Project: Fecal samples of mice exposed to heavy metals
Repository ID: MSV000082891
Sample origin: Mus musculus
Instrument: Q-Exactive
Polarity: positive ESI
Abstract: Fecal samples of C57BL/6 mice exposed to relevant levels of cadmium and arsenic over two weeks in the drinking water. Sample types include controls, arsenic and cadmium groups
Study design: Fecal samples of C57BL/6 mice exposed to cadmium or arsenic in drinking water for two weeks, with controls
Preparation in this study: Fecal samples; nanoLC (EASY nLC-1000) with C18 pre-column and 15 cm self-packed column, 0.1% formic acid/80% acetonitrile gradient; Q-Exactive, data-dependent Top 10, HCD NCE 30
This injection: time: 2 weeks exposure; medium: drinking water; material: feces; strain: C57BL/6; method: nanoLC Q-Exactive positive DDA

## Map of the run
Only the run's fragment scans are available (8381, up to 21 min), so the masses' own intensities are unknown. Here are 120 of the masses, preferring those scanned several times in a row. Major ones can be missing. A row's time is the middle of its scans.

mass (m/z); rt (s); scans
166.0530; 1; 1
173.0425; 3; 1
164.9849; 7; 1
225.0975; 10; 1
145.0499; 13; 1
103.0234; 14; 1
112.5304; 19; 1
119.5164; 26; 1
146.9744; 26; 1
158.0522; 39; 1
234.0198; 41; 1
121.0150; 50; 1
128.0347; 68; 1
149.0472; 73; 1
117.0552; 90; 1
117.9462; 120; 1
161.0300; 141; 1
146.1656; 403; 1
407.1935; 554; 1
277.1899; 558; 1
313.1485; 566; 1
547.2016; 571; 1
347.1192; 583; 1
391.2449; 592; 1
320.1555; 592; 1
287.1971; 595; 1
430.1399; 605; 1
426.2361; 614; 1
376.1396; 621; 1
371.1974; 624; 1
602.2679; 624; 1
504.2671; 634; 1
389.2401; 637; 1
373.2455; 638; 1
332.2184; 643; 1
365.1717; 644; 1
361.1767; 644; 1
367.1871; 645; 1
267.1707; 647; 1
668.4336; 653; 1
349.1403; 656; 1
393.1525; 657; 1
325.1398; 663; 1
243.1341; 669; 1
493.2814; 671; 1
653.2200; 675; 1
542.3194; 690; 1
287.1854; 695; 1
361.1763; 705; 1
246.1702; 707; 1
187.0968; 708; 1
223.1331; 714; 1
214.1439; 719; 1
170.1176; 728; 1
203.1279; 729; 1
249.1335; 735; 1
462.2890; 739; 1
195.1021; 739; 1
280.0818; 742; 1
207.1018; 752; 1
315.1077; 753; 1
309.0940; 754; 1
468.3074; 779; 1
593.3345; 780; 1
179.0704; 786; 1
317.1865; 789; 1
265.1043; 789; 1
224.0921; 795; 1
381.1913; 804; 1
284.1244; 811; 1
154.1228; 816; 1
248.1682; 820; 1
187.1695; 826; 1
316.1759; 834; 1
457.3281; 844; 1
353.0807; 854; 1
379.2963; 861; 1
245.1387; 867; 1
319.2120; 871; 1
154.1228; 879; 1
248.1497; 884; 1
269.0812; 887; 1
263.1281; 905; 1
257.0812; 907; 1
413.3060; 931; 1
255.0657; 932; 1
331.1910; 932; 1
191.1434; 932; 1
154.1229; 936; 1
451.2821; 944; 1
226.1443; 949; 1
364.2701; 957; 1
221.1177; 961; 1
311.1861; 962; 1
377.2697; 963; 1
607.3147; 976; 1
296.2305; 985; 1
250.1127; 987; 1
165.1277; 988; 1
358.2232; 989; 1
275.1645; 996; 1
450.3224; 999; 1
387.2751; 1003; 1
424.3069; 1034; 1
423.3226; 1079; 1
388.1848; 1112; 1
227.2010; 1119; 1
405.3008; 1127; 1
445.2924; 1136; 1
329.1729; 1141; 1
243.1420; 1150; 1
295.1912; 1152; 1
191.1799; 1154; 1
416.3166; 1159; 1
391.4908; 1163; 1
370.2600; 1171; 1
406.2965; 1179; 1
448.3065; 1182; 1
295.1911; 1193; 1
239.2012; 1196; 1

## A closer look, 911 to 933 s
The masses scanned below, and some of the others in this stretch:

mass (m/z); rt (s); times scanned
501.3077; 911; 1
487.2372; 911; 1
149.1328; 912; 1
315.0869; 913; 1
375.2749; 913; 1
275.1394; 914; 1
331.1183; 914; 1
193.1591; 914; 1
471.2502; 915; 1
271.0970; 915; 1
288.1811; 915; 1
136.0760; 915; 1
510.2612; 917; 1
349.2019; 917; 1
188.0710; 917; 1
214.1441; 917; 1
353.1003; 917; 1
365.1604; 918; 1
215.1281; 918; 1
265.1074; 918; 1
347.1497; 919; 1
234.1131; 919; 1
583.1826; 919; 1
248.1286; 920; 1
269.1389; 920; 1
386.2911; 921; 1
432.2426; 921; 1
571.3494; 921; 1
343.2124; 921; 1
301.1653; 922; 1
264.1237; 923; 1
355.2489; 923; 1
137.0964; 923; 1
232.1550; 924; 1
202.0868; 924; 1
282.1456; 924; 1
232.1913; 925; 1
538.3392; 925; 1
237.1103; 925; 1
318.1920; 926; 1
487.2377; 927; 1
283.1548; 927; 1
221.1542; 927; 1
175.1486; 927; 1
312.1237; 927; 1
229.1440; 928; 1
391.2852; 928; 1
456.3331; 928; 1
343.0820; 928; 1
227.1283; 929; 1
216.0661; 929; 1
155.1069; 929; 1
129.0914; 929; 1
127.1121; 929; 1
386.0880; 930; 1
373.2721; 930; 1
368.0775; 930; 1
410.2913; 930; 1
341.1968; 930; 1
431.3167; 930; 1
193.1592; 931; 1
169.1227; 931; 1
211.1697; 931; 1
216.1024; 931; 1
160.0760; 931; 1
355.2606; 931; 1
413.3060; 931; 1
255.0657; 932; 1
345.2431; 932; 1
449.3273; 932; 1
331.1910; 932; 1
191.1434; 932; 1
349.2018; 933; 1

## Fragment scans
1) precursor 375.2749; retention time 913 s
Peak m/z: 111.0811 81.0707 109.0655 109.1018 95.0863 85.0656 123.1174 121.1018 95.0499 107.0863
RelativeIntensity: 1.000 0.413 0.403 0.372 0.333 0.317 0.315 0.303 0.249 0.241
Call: Candidate ion formulas, none certain: C20H39O6+ 0.87. If right, neutral C20H38O6, [M+H]+. Under C20H39O6+: peaks explained: 123.1174 C9H15+, 121.1018 C9H13+, 111.0811 C7H11O+, 109.1018 C8H13+, 109.0655 C7H9O+, 107.0863 C8H11+, 95.0863 C7H11+, 95.0499 C6H7O+, 85.0656 C5H9O+, 81.0707 C6H9+. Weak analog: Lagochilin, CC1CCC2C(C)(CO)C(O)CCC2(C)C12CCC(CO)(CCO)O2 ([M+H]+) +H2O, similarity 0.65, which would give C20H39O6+.

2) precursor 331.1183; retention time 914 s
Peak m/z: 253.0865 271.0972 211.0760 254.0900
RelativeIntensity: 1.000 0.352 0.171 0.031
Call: Ion C18H19O6+, likely [M+H]+ of C18H18O6; structure open.
Annotated peaks:
- 211.0760: C14H11O2+
- 253.0865: C16H13O3+ loss of C2H6O3
- 271.0972: C16H15O4+ loss of C2H4O2

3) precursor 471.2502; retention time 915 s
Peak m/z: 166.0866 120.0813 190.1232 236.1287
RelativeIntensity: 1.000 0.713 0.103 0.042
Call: The ion is C26H35N2O6+.
Annotated peaks:
- 120.0813: C8H10N+
- 166.0866: C9H12NO2+
- 190.1232: C12H16NO+
- 236.1287: C13H18NO3+

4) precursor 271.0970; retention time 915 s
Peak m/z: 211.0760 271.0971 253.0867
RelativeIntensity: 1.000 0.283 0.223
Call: The ion is C16H15O4+.
Annotated peaks:
- 211.0760: C14H11O2+ loss of C2H4O2
- 253.0867: C16H13O3+ loss of H2O
- 271.0971: precursor

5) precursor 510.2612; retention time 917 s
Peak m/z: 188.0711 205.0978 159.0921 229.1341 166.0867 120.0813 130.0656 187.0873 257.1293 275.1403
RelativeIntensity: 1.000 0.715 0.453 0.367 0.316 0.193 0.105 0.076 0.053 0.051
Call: Tentative composition C28H36N3O6+.
Annotated peaks:
- 120.0813: C8H10N+
- 130.0656: C9H8N+
- 159.0921: C10H11N2+
- 166.0867: C9H12NO2+
- 187.0873: C11H11N2O+
- 188.0711: C11H10NO2+
- 205.0978: C11H13N2O2+
- 229.1341: C14H17N2O+
- 257.1293: C15H17N2O2+
- 275.1403: C15H19N2O3+

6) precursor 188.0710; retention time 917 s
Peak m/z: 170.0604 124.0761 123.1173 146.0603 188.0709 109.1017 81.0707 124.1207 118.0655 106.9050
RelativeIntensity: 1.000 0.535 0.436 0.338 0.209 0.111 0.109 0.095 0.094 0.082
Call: The ion is C11H10NO2+.
Annotated peaks:
- 118.0655: C8H8N+ loss of C3H2O2
- 146.0603: C9H8NO+ loss of C2H2O
- 170.0604: C11H8NO+ loss of H2O
- 188.0709: precursor

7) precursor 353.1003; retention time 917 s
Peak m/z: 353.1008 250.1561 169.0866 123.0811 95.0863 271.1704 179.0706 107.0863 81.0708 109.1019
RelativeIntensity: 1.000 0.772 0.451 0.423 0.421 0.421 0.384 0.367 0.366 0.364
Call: Comes out with scan 2, and the two masses fit one molecule, C18H18O6, as [M+H]+ there and [M+Na]+ here. Going by this scan only: By mass alone: 123.0811 C8H11O+, 109.1019 C8H13+, 107.0863 C8H11+, 95.0863 C7H11+, 81.0708 C6H9+.

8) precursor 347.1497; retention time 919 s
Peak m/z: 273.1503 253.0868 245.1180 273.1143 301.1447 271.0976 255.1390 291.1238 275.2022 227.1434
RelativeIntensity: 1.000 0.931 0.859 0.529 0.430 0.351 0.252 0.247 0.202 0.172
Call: The ion is C19H23O6+.
Annotated peaks:
- 227.1434: C16H19O+
- 245.1180: C15H17O3+
- 253.0868: C16H13O3+
- 255.1390: C17H19O2+ loss of C2H4O4
- 271.0976: C16H15O4+ loss of C3H8O2
- 273.1143: C16H17O4+ loss of C3H6O2
- 273.1503: C17H21O3+ loss of C2H2O3
- 291.1238: C16H19O5+ loss of C3H4O
- 301.1447: C18H21O4+ loss of CH2O2

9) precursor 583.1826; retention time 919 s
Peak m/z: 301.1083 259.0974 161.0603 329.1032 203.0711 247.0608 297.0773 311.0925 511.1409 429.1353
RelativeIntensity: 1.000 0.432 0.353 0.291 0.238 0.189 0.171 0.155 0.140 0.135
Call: Tentative composition C30H31O12+.
Annotated peaks:
- 161.0603: C10H9O2+
- 203.0711: C12H11O3+
- 247.0608: C13H11O5+
- 259.0974: C15H15O4+
- 297.0773: C17H13O5+
- 301.1083: C17H17O5+
- 311.0925: C18H15O5+
- 329.1032: C18H17O6+
- 429.1353: C26H21O6+
- 511.1409: C30H23O8+

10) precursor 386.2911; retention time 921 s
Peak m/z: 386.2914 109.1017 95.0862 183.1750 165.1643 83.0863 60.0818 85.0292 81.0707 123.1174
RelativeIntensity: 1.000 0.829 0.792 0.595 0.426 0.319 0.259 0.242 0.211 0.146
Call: Ion C21H40NO5+, likely [M+H]+ of C21H39NO5; structure open.
Annotated peaks:
- 60.0818: C3H10N+
- 81.0707: C6H9+
- 83.0863: C6H11+
- 85.0292: C4H5O2+
- 95.0862: C7H11+
- 109.1017: C8H13+
- 123.1174: C9H15+
- 165.1643: C12H21+
- 183.1750: C12H23O+
- 386.2914: precursor

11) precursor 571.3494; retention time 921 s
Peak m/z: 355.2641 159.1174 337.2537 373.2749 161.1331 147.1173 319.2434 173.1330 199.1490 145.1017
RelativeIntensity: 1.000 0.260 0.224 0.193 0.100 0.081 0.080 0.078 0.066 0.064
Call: Ion C30H51O10+, likely [M+H]+ of C30H50O10; structure open. Some main peaks are unassigned, so the spectrum may be mixed.

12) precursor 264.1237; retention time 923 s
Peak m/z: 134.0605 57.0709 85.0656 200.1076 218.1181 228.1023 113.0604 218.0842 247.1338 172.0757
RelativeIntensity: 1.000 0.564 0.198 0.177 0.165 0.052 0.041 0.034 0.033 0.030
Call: Ion C14H18NO4+, likely [M+H]+ of C14H17NO4; structure open.
Annotated peaks:
- 57.0709: C4H9+
- 85.0656: C5H9O+
- 113.0604: C6H9O2+
- 134.0605: C8H8NO+
- 200.1076: C13H14NO+ loss of CH2O2 + H2O
- 218.1181: C13H16NO2+ loss of CH2O2
- 228.1023: C14H14NO2+ loss of 2 H2O

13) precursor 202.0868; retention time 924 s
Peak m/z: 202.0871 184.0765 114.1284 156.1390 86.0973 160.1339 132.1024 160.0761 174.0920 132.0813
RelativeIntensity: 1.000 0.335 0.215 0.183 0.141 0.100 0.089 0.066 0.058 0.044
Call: Losses from the precursor: H2O to 184.0765, CO to 174.0920, C2H2O to 160.0761. By mass alone: 132.0813 C9H10N+.

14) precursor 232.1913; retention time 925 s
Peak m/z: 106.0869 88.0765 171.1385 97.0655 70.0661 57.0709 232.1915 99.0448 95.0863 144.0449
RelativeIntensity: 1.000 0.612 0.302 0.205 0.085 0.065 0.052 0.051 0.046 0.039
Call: Likely N,N-bis(2-hydroxyethyl)octanamide, CCCCCCCC(=O)N(CCO)CCO (C12H25NO3, [M+H]+).
Annotated peaks:
- 57.0709: C4H9+ (*CCCC)
- 70.0661: C4H8N+
- 88.0765: C4H10NO+
- 95.0863: C7H11+
- 97.0655: C6H9O+
- 99.0448: C5H7O2+
- 106.0869: C4H12NO2+ (*N(CCO)CCO)
- 171.1385: C10H19O2+ loss of C2H7NO
- 232.1915: precursor
Structure candidates for C12H25NO3 [M+H]+, most likely first:
- N,N-bis(2-hydroxyethyl)octanamide, CCCCCCCC(=O)N(CCO)CCO 77%
- none of these 23%

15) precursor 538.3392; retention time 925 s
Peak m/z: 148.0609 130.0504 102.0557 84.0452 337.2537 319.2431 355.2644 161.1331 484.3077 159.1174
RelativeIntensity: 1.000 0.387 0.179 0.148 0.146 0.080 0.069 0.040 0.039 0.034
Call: Ion C29H48NO8+, likely [M+H]+ of C29H47NO8; structure open.
Annotated peaks:
- 84.0452: C4H6NO+
- 102.0557: C4H8NO2+
- 130.0504: C5H8NO3+
- 148.0609: C5H10NO4+
- 355.2644: C24H35O2+

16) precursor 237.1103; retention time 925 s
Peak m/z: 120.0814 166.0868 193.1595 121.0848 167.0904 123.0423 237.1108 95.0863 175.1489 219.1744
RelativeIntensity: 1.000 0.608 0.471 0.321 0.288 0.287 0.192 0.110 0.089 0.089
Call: By mass alone: 120.0814 C8H10N+, 95.0863 C7H11+.

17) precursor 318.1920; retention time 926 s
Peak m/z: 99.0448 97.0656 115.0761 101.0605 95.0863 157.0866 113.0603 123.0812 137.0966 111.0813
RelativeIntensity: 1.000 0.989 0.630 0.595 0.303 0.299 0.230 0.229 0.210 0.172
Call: Ion C15H28NO6+, likely [M+NH4]+ of C15H24O6; structure open.
Annotated peaks:
- 95.0863: C7H11+
- 97.0656: C6H9O+
- 99.0448: C5H7O2+
- 101.0605: C5H9O2+
- 111.0813: C7H11O+
- 113.0603: C6H9O2+
- 115.0761: C6H11O2+
- 123.0812: C8H11O+
- 137.0966: C9H13O+
- 157.0866: C8H13O3+
Structure candidates for C15H24O6 [M+NH4]+, most likely first:
- CC=COC1C(C2COC(C)(C)O2)OC2OC(C)(C)OC21 11%
- none of these 89%

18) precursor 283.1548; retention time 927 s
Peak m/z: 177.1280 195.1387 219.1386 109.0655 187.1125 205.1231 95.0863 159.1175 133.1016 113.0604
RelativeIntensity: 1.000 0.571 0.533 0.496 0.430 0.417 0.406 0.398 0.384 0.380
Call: The ion is C15H23O5+.
Annotated peaks:
- 95.0863: C7H11+
- 109.0655: C7H9O+
- 113.0604: C6H9O2+
- 133.1016: C10H13+
- 159.1175: C12H15+
- 177.1280: C12H17O+
- 187.1125: C13H15O+
- 195.1387: C12H19O2+ loss of C3H4O3
- 205.1231: C13H17O2+ loss of C2H6O3
- 219.1386: C14H19O2+ loss of CH2O2 + H2O

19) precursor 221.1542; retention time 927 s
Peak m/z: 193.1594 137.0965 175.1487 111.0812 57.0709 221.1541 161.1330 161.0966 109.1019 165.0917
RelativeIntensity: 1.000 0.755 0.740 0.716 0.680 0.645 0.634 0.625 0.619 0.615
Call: The ion is C14H21O2+.
Annotated peaks:
- 57.0709: C4H9+
- 109.1019: C8H13+
- 111.0812: C7H11O+
- 137.0965: C9H13O+ loss of C5H8O
- 161.0966: C11H13O+ loss of C3H8O
- 161.1330: C12H17+ loss of C2H4O2
- 165.0917: C10H13O2+ loss of C4H8
- 175.1487: C13H19+ loss of CH2O2
- 193.1594: C13H21O+ loss of CO
- 221.1541: precursor

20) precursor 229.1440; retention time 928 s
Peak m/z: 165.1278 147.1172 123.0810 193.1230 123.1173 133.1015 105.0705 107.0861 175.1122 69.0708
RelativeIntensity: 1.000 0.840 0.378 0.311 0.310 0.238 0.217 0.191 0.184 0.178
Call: Tentative: FA 12:2;O2 (C12H20O4, [M+H]+).
Annotated peaks:
- 69.0708: C5H9+
- 105.0705: C8H9+
- 107.0861: C8H11+
- 123.0810: C8H11O+
- 123.1173: C9H15+
- 133.1015: C10H13+
- 147.1172: C11H15+
- 165.1278: C11H17O+ loss of CH2O2 + H2O
- 175.1122: C12H15O+ loss of 3 H2O
- 193.1230: C12H17O2+ loss of 2 H2O

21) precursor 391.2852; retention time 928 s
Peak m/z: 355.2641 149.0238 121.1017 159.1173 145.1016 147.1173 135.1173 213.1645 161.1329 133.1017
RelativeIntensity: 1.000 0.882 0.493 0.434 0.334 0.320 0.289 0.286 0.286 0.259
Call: The ion is C24H39O4+. Likely class: Steroids and steroid derivatives.
Annotated peaks:
- 121.1017: C9H13+
- 133.1017: C10H13+
- 135.1173: C10H15+
- 145.1016: C11H13+
- 147.1173: C11H15+
- 149.0238: C8H5O3+
- 159.1173: C12H15+
- 161.1329: C12H17+
- 213.1645: C16H21+
- 355.2641: C24H35O2+ loss of 2 H2O

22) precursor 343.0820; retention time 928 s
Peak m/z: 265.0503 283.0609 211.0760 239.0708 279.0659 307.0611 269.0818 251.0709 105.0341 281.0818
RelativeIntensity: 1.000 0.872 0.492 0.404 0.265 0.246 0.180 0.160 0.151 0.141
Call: Ion C18H15O7+, likely [M+H]+ of C18H14O7; structure open.
Annotated peaks:
- 105.0341: C7H5O+
- 211.0760: C14H11O2+
- 239.0708: C15H11O3+
- 251.0709: C16H11O3+ loss of C2H4O4
- 265.0503: C16H9O4+ loss of C2H6O3
- 269.0818: C16H13O4+ loss of C2H2O3
- 279.0659: C17H11O4+ loss of CH2O2 + H2O
- 281.0818: C17H13O4+ loss of CH2O3
- 283.0609: C16H11O5+ loss of C2H4O2
- 307.0611: C18H11O5+ loss of 2 H2O

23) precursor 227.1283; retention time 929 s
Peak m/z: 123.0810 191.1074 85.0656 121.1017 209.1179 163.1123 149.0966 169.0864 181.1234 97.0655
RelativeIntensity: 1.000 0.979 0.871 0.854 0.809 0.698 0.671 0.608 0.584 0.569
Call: Ion C12H19O4+, likely [M+H]+ of C12H18O4; structure open.
Annotated peaks:
- 85.0656: C5H9O+
- 97.0655: C6H9O+
- 121.1017: C9H13+
- 123.0810: C8H11O+
- 149.0966: C10H13O+ loss of C2H6O3
- 163.1123: C11H15O+ loss of CH2O2 + H2O
- 169.0864: C9H13O3+ loss of C3H6O
- 181.1234: C11H17O2+ loss of CH2O2
- 191.1074: C12H15O2+ loss of 2 H2O
- 209.1179: C12H17O3+ loss of H2O

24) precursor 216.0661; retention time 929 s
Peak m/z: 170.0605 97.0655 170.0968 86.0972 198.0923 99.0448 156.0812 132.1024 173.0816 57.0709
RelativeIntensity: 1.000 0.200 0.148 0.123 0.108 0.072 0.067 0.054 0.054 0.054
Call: Ion C12H10NO3+, likely [M+H]+ of C12H9NO3; structure open.
Annotated peaks:
- 170.0605: C11H8NO+ loss of CH2O2

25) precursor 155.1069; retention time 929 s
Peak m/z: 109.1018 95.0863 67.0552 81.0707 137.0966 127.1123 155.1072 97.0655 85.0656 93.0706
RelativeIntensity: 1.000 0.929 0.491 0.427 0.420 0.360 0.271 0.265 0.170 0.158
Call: The ion is C9H15O2+.
Annotated peaks:
- 67.0552: C5H7+ loss of C4H8O2
- 81.0707: C6H9+ loss of C3H6O2
- 85.0656: C5H9O+ loss of C4H6O
- 93.0706: C7H9+ loss of C2H6O2
- 95.0863: C7H11+ loss of C2H4O2
- 97.0655: C6H9O+ loss of C3H6O
- 109.1018: C8H13+ loss of CH2O2
- 127.1123: C8H15O+ loss of CO
- 137.0966: C9H13O+ loss of H2O
- 155.1072: precursor

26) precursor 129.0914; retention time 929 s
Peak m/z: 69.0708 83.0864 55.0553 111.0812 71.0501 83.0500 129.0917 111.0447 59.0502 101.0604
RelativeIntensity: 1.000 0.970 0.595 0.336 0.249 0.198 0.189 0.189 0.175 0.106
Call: Ion C7H13O2+, likely [M+H]+ of C7H12O2; structure open.
Annotated peaks:
- 55.0553: C4H7+ loss of C3H6O2
- 59.0502: C3H7O+ loss of C4H6O
- 69.0708: C5H9+ loss of C2H4O2
- 71.0501: C4H7O+ loss of C3H6O
- 83.0500: C5H7O+ loss of C2H6O
- 83.0864: C6H11+ loss of CH2O2
- 101.0604: C5H9O2+ loss of C2H4
- 111.0812: C7H11O+ loss of H2O
- 129.0917: precursor

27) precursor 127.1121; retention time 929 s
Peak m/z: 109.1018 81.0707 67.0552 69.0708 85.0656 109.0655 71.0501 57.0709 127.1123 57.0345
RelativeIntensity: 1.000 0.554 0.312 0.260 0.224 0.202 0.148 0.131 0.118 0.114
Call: The ion is C8H15O+.
Annotated peaks:
- 57.0345: C3H5O+ loss of C5H10
- 57.0709: C4H9+ loss of C4H6O
- 67.0552: C5H7+ loss of C3H8O
- 69.0708: C5H9+ loss of C3H6O
- 71.0501: C4H7O+ loss of C4H8
- 81.0707: C6H9+ loss of C2H6O
- 85.0656: C5H9O+ loss of C3H6
- 109.1018: C8H13+ loss of H2O
- 127.1123: precursor

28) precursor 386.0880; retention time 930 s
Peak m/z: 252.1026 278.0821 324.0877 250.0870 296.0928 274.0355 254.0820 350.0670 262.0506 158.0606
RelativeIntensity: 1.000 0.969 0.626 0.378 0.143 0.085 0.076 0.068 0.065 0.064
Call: The ion is C19H16NO8+.
Annotated peaks:
- 158.0606: C10H8NO+
- 250.0870: C16H12NO2+
- 252.1026: C16H14NO2+
- 254.0820: C15H12NO3+
- 274.0355: C13H8NO6+
- 278.0821: C17H12NO3+
- 296.0928: C17H14NO4+ loss of C2H2O4
- 324.0877: C18H14NO5+ loss of CH2O3
- 350.0670: C19H12NO6+ loss of 2 H2O

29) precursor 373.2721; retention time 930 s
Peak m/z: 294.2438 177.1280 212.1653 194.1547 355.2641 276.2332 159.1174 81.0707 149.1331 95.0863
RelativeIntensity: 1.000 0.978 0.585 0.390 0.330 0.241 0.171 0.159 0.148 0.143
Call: Tentative composition C24H37O3+.
Annotated peaks:
- 81.0707: C6H9+
- 95.0863: C7H11+
- 149.1331: C11H17+
- 159.1174: C12H15+
- 177.1280: C12H17O+
- 355.2641: C24H35O2+ loss of H2O

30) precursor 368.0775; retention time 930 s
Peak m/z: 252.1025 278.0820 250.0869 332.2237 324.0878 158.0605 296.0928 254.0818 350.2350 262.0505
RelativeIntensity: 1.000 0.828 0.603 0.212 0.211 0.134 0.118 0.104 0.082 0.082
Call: The ion is C19H14NO7+.
Annotated peaks:
- 158.0605: C10H8NO+
- 250.0869: C16H12NO2+
- 252.1025: C16H14NO2+
- 254.0818: C15H12NO3+
- 278.0820: C17H12NO3+ loss of C2H2O4
- 296.0928: C17H14NO4+ loss of C2O3
- 324.0878: C18H14NO5+ loss of CO2

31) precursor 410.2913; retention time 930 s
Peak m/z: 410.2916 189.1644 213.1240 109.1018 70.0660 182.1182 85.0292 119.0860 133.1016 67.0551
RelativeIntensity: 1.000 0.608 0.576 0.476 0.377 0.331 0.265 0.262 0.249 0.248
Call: Lipid: CAR 16:3;O (C23H39NO5, [M+H]+).
Annotated peaks:
- 67.0551: C5H7+
- 70.0660: C4H8N+
- 85.0292: C4H5O2+
- 109.1018: C8H13+
- 119.0860: C9H11+
- 133.1016: C10H13+
- 182.1182: C10H16NO2+
- 189.1644: C14H21+
- 410.2916: precursor

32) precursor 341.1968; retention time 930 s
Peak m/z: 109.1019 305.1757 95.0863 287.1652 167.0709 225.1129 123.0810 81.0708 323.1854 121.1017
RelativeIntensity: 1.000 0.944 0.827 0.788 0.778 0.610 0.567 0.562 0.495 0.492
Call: The ion is C18H29O6+.
Annotated peaks:
- 81.0708: C6H9+
- 95.0863: C7H11+
- 109.1019: C8H13+
- 121.1017: C9H13+
- 123.0810: C8H11O+
- 167.0709: C9H11O3+
- 225.1129: C12H17O4+
- 287.1652: C18H23O3+ loss of 3 H2O
- 305.1757: C18H25O4+ loss of 2 H2O

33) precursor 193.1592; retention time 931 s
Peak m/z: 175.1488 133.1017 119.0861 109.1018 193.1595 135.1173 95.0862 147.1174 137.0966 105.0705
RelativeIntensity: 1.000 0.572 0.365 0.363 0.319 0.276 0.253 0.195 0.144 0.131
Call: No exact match. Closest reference: 12-Hydroxy lauric acid, O=C(O)CCCCCCCCCCCO ([M+H-2H2O]+ 181.1587), shifted by +12.0000 (+C). (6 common, 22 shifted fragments) Ion formula C13H21O+. The link is tentative.
Annotated peaks:
- 95.0862: C7H11+ loss of C6H10O
- 105.0705: C8H9+ loss of C5H12O
- 109.1018: C8H13+ loss of C5H8O
- 119.0861: C9H11+ loss of C4H10O
- 133.1017: C10H13+ loss of C3H8O
- 135.1173: C10H15+ loss of C3H6O
- 137.0966: C9H13O+ loss of C4H8
- 147.1174: C11H15+ loss of C2H6O
- 175.1488: C13H19+ loss of H2O
- 193.1595: precursor

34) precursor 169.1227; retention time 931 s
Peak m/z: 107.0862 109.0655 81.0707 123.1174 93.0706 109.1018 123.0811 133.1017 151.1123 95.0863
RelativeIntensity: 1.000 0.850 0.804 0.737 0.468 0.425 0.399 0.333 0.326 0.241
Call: The ion is C10H17O2+.
Annotated peaks:
- 81.0707: C6H9+ loss of C4H8O2
- 93.0706: C7H9+ loss of C3H8O2
- 95.0863: C7H11+ loss of C3H6O2
- 107.0862: C8H11+ loss of C2H6O2
- 109.0655: C7H9O+ loss of C3H8O
- 109.1018: C8H13+ loss of C2H4O2
- 123.0811: C8H11O+ loss of C2H6O
- 123.1174: C9H15+ loss of CH2O2
- 133.1017: C10H13+ loss of 2 H2O
- 151.1123: C10H15O+ loss of H2O

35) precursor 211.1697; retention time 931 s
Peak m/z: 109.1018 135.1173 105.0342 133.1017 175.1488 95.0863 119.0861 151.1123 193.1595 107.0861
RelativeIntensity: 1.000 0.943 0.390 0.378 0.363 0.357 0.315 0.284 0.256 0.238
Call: Ion C13H23O2+, likely [M+H]+ of C13H22O2; structure open.
Annotated peaks:
- 95.0863: C7H11+
- 107.0861: C8H11+
- 109.1018: C8H13+
- 133.1017: C10H13+
- 135.1173: C10H15+ loss of C3H8O2
- 151.1123: C10H15O+ loss of C3H8O
- 175.1488: C13H19+ loss of 2 H2O
- 193.1595: C13H21O+ loss of H2O

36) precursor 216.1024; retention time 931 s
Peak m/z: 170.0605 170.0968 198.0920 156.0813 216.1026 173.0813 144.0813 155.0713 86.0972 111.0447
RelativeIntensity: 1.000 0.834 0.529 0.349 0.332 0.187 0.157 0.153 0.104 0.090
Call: Ion C13H14NO2+, likely [M+H]+ of C13H13NO2; structure open.
Annotated peaks:
- 111.0447: C6H7O2+
- 144.0813: C10H10N+ loss of C3H4O2
- 156.0813: C11H10N+ loss of C2H4O2
- 170.0605: C11H8NO+ loss of C2H6O
- 170.0968: C12H12N+ loss of CH2O2
- 198.0920: C13H12NO+ loss of H2O
- 216.1026: precursor
Structure candidates for C13H13NO2 [M+H]+, most likely first:
- 1-(1H-indol-3-yl)ethyl prop-2-enoate, C=CC(=O)OC(C)c1c[nH]c2ccccc12 4%
- 2-hydroxy-N-naphthalen-2-ylpropanamide, CC(O)C(=O)Nc1ccc2ccccc2c1 4%
- 1-(1H-indol-3-yl)cyclobutane-1-carboxylic acid, O=C(O)C1(c2c[nH]c3ccccc23)CCC1 4%
- none of these 88%

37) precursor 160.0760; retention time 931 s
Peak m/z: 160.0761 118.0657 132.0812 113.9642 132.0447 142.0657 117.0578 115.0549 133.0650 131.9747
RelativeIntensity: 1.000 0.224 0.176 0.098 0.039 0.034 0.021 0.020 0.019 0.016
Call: The ion is C10H10NO+.
Annotated peaks:
- 115.0549: C9H7+ loss of CH3NO
- 118.0657: C8H8N+ loss of C2H2O
- 132.0447: C8H6NO+ loss of C2H4
- 132.0812: C9H10N+ loss of CO
- 133.0650: C9H9O+ loss of HCN
- 142.0657: C10H8N+ loss of H2O
- 160.0761: precursor

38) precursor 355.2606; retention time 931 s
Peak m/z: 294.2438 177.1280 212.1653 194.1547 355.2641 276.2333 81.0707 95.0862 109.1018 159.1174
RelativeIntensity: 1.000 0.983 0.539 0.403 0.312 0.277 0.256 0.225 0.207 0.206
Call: Candidate ion formulas, none certain: C19H35N2O4+ 0.56. If right, neutral C19H34N2O4, [M+H]+. Under C19H35N2O4+: assigned product ions: 294.2438 C18H32NO2+, 276.2333 C18H30NO+, 212.1653 C12H22NO2+, 194.1547 C12H20NO+, 177.1280 C12H17O+, 159.1174 C12H15+, 109.1018 C8H13+, 95.0862 C7H11+, 81.0707 C6H9+.

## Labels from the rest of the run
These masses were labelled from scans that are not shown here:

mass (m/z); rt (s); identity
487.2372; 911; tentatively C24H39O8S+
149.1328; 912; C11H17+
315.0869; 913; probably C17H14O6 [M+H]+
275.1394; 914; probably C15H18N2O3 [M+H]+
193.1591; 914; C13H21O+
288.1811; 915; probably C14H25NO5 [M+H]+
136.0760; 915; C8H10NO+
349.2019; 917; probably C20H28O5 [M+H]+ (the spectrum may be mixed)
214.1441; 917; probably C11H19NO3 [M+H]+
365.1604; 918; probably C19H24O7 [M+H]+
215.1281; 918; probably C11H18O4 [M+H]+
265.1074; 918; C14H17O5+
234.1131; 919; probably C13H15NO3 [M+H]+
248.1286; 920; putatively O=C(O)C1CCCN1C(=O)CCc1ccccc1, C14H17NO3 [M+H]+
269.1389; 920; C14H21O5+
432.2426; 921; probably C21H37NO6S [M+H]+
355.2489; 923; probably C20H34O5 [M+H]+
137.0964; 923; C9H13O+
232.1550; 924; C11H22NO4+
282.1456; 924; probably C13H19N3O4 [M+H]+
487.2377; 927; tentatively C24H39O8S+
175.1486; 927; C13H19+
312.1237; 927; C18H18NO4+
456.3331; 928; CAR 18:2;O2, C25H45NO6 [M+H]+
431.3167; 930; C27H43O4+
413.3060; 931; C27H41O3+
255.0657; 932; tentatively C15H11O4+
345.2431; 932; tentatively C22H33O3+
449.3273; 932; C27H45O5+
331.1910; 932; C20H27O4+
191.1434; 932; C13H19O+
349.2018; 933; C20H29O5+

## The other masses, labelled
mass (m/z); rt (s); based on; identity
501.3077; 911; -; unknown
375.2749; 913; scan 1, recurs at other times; unknown (perhaps background, or a peak's tail)
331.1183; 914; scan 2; probably C18H18O6 [M+H]+
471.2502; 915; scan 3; C26H35N2O6+
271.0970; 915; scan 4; C16H15O4+
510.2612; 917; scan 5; tentatively C28H36N3O6+
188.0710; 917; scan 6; C11H10NO2+
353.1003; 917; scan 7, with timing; probably [M+Na]+ of the molecule that gives 331.1183 (C18H18O6)
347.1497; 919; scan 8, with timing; probably [M+H-H2O]+ of the molecule that gives 365.1604 (C19H24O7)
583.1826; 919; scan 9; tentatively C30H31O12+
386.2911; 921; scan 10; probably C21H39NO5 [M+H]+
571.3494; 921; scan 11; probably C30H50O10 [M+H]+ (the spectrum may be mixed)
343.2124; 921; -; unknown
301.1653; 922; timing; probably [M+H]+ of the molecule that gives 318.1920 (C15H24O6)
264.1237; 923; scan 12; probably C14H17NO4 [M+H]+
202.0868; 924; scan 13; unknown
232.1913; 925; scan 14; likely N,N-bis(2-hydroxyethyl)octanamide, C12H25NO3 [M+H]+, usually a lab contaminant
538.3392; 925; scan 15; probably C29H47NO8 [M+H]+
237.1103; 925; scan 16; unknown
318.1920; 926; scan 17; probably C15H24O6 [M+NH4]+
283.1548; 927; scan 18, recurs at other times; C15H23O5+ (perhaps background, or a peak's tail)
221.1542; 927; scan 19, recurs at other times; C14H21O2+ (perhaps background, or a peak's tail)
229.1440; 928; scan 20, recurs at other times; tentatively FA 12:2;O2 or an isomer, C12H20O4 [M+H]+ (perhaps background, or a peak's tail)
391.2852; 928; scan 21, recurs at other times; C24H39O4+ (perhaps background, or a peak's tail)
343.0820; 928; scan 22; probably C18H14O7 [M+H]+
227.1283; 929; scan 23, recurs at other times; probably C12H18O4 [M+H]+ (perhaps background, or a peak's tail)
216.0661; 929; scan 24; probably C12H9NO3 [M+H]+
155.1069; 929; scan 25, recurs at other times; C9H15O2+ (perhaps background, or a peak's tail)
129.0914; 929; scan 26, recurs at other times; probably C7H12O2 [M+H]+ (perhaps background, or a peak's tail)
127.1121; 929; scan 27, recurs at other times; C8H15O+ (perhaps background, or a peak's tail)
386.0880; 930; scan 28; C19H16NO8+
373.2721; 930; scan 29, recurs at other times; tentatively C24H37O3+ (perhaps background, or a peak's tail)
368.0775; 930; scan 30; C19H14NO7+
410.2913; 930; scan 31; CAR 16:3;O, C23H39NO5 [M+H]+
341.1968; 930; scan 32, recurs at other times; C18H29O6+ (perhaps background, or a peak's tail)
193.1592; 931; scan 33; C13H21O+
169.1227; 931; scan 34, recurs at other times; C10H17O2+ (perhaps background, or a peak's tail)
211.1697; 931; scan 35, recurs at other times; probably C13H22O2 [M+H]+ (perhaps background, or a peak's tail)
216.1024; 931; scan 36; probably C13H13NO2 [M+H]+
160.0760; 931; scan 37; C10H10NO+
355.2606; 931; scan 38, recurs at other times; unknown (perhaps background, or a peak's tail)

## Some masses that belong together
- At 914 s, 2 masses probably come from one molecule, C18H18O6: 331.1183 [M+H]+ and 353.1003 [M+Na]+.
- At 918 s, 2 masses probably come from one molecule, C19H24O7: 365.1604 [M+H]+ and 347.1497 [M+H-H2O]+.
- At 926 s, 2 masses probably come from one molecule, C15H24O6: 318.1920 [M+NH4]+ and 301.1653 [M+H]+.